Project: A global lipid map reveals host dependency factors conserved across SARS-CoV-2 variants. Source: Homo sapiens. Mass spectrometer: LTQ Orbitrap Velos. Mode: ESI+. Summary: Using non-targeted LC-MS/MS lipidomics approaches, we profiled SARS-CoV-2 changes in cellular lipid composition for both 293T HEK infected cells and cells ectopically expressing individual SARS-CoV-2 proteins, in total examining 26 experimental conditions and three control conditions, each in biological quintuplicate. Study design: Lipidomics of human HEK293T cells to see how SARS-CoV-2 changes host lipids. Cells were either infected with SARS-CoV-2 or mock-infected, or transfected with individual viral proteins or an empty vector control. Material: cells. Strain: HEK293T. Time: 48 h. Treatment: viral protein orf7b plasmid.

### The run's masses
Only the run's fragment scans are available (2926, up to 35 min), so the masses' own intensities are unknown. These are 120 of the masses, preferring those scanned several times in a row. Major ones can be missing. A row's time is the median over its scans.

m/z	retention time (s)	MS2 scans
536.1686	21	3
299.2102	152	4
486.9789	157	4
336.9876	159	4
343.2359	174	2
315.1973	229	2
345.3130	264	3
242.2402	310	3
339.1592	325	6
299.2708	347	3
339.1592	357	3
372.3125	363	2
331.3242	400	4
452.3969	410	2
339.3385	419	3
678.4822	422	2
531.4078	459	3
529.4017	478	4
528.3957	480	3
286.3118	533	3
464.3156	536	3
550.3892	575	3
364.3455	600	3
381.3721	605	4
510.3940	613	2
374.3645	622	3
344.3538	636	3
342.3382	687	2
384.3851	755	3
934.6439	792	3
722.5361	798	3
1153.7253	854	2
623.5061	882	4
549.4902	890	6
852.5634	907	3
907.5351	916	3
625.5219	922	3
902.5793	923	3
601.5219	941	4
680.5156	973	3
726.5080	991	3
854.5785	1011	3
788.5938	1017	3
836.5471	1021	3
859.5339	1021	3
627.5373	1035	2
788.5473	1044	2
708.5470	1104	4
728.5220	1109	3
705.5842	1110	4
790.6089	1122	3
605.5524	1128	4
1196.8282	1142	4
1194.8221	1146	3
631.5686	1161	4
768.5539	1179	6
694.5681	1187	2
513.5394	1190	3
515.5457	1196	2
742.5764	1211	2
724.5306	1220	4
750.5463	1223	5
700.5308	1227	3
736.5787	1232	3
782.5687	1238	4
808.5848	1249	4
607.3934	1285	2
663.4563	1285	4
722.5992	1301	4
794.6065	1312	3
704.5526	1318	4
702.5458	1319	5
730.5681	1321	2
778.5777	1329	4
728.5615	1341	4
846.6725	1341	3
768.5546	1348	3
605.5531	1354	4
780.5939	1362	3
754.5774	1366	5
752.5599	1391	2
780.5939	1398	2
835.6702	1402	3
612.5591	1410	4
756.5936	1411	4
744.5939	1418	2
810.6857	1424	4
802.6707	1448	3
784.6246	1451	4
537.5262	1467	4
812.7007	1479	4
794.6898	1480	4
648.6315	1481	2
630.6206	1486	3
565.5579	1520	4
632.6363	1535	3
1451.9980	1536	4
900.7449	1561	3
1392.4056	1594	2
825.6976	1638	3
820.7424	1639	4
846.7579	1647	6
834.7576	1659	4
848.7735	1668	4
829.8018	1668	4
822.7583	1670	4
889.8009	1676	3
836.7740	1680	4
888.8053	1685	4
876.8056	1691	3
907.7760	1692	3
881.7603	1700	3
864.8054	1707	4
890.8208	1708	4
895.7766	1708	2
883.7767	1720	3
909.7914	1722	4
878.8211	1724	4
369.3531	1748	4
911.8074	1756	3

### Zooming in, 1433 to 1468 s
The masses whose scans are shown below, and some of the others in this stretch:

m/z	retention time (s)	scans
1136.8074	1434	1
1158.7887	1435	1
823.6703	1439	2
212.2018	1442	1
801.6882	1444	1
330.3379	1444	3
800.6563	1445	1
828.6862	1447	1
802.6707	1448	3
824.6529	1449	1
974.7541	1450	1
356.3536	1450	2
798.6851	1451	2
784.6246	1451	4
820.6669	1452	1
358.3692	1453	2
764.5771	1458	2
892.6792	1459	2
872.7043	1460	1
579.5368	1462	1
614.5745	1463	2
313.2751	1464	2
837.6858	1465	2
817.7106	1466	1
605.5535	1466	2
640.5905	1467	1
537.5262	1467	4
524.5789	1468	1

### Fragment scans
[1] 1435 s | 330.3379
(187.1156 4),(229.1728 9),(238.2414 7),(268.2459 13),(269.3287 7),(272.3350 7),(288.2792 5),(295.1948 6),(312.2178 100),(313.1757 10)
Best ion formula, uncertain: C20H44NO2+. Some main peaks are unassigned, so the spectrum may be mixed.

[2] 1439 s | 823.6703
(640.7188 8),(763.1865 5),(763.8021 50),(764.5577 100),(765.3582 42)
The ion is C46H93N2NaO6P+. A better scan would help confirm this. Some main peaks are unassigned, so the spectrum may be mixed.

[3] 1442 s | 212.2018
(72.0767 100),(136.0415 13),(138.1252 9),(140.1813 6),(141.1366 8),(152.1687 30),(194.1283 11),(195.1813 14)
Best ion formula, uncertain: C13H26NO+. A better scan would help confirm this. Some main peaks are unassigned, so the spectrum may be mixed.

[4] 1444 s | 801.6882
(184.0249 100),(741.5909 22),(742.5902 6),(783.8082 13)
Best ion formula, uncertain: C46H94N2O6P+.

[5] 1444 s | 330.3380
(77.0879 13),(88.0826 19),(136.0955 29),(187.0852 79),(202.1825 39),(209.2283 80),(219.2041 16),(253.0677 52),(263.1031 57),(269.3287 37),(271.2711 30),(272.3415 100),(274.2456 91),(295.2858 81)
Best ion formula, uncertain: C20H44NO2+. Some main peaks are unassigned, so the spectrum may be mixed.

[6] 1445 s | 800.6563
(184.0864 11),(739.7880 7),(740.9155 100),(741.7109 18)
Best ion formula, uncertain: C46H91NO7P+. A better scan would help confirm this. Some main peaks are unassigned, so the spectrum may be mixed.

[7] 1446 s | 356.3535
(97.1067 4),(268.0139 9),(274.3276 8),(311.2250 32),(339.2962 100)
The ion is C22H46NO2+.

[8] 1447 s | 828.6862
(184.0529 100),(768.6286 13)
Tentatively the lipid PC O-40:2 (C48H94NO7P, [M+H]+). A better scan would help confirm this.
Assigned peaks: 768.6286 C45H87NO6P+

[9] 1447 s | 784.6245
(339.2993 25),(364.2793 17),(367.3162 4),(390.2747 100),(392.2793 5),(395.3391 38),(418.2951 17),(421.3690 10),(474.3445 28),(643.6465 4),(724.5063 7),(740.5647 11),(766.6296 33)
Best ion formula, uncertain: C45H87NO7P+.

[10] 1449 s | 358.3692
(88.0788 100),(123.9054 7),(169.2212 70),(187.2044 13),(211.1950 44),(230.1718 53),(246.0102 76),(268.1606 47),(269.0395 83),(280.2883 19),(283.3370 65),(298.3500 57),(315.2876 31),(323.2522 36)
Best ion formula, uncertain: C22H48NO2+.

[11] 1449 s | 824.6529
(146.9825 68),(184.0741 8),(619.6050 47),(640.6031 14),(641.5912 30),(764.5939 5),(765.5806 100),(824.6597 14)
Best ion formula, uncertain: C46H92NNaO7P+. Class: Glycerophospholipids.
Assigned peaks: 824.6597 C46H92NNaO7P+ precursor; 765.5806 C43H83NaO7P+; 764.5939 C43H84NNaO6P+; 641.5912 C43H77O3+; 640.6031 C41H79NNaO2+; 146.9825 C2H5NaO4P+

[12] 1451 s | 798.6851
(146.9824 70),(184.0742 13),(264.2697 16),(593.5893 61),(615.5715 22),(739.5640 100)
Best ion formula, uncertain: C47H92NO8+. A better scan would help confirm this.

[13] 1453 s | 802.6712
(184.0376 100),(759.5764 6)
Ion C46H93NO7P+, likely [M+H]+ of C46H92NO7P; structure open. A better scan would help confirm this.
Assigned peaks: 184.0376 C4H11NO5P+

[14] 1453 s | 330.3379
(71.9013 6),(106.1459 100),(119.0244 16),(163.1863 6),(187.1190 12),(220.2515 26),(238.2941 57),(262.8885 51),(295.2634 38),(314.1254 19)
Best ion formula, uncertain: C20H44NO2+. Some main peaks are unassigned, so the spectrum may be mixed.

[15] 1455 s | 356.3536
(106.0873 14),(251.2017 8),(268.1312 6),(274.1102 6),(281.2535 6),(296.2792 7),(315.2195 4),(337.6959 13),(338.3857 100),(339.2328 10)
Ion C22H46NO2+, likely [M+H]+ of C22H45NO2; structure open. Some main peaks are unassigned, so the spectrum may be mixed.

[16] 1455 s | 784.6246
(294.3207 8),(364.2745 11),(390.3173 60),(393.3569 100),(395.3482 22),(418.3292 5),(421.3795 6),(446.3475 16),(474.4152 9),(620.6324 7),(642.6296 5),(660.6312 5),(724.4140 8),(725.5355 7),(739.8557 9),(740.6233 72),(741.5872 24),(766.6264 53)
The ion is C45H87NO7P+. A better scan would help confirm this.

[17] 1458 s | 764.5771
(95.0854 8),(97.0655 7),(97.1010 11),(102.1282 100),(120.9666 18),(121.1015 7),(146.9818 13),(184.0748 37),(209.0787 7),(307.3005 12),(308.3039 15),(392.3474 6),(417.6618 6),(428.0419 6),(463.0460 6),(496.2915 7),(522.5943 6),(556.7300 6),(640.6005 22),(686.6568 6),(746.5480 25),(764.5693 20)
Small ions: 121.1015 C9H13+, 102.1282 C6H16N+, 97.0655 C6H9O+. No formula scored well. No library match.

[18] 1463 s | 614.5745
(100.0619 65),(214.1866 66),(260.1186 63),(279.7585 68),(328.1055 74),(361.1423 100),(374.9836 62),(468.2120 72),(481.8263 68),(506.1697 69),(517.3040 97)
Best ion formula, uncertain: C37H76NO5+. A better scan would help confirm this.

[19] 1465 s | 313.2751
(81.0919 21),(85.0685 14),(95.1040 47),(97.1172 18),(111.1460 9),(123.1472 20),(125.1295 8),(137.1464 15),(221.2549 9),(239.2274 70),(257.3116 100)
The ion is C19H37O3+. A better scan would help confirm this. Some main peaks are unassigned, so the spectrum may be mixed.

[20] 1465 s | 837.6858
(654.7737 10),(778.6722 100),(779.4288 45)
Ion C47H95N2NaO6P+, likely [M+Na]+ of C47H95N2O6P; structure open. A better scan would help confirm this.

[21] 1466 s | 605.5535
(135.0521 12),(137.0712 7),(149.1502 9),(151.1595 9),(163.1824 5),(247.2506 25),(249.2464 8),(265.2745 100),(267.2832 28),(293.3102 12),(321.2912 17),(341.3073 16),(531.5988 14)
Best ion formula, uncertain: C39H73O4+. A better scan would help confirm this. Some main peaks are unassigned, so the spectrum may be mixed.

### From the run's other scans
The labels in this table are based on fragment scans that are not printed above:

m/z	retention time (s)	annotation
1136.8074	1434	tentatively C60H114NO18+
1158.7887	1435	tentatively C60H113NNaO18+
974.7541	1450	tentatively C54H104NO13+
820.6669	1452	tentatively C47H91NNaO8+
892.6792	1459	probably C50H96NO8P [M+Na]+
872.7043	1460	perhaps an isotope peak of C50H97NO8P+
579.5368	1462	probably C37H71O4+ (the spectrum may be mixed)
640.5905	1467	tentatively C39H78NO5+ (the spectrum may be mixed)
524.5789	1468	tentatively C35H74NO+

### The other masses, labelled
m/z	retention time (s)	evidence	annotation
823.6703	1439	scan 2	probably C46H93N2NaO6P+ (the spectrum may be mixed)
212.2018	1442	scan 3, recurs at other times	tentatively C13H26NO+ (the spectrum may be mixed) (perhaps background, or a peak's tail)
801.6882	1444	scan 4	tentatively C46H94N2O6P+
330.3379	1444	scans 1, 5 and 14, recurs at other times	tentatively C20H44NO2+ (the spectrum may be mixed) (perhaps background, or a peak's tail)
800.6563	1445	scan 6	tentatively C46H91NO7P+ (the spectrum may be mixed)
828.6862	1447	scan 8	tentatively PC O-40:2, C48H94NO7P [M+H]+
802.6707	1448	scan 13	probably C46H92NO7P [M+H]+
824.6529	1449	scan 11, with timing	probably [M+Na]+ of the molecule that gives 802.6707 (C46H92NO7P)
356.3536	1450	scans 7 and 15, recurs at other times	probably C22H45NO2 [M+H]+ (the spectrum may be mixed) (perhaps background, or a peak's tail)
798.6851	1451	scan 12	tentatively C47H92NO8+
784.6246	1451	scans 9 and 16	tentatively C45H87NO7P+
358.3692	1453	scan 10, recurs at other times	tentatively C22H48NO2+ (perhaps background, or a peak's tail)
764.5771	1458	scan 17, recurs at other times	not assigned (perhaps background, or a peak's tail)
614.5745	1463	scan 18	tentatively C37H76NO5+
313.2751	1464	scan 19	probably C19H37O3+ (the spectrum may be mixed)
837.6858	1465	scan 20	probably C47H95N2O6P [M+Na]+
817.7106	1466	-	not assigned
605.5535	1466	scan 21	tentatively C39H73O4+ (the spectrum may be mixed)
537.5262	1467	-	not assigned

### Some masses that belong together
- At 1448 s, 2 masses probably come from one molecule, C46H92NO7P: 802.6707 [M+H]+ and 824.6529 [M+Na]+.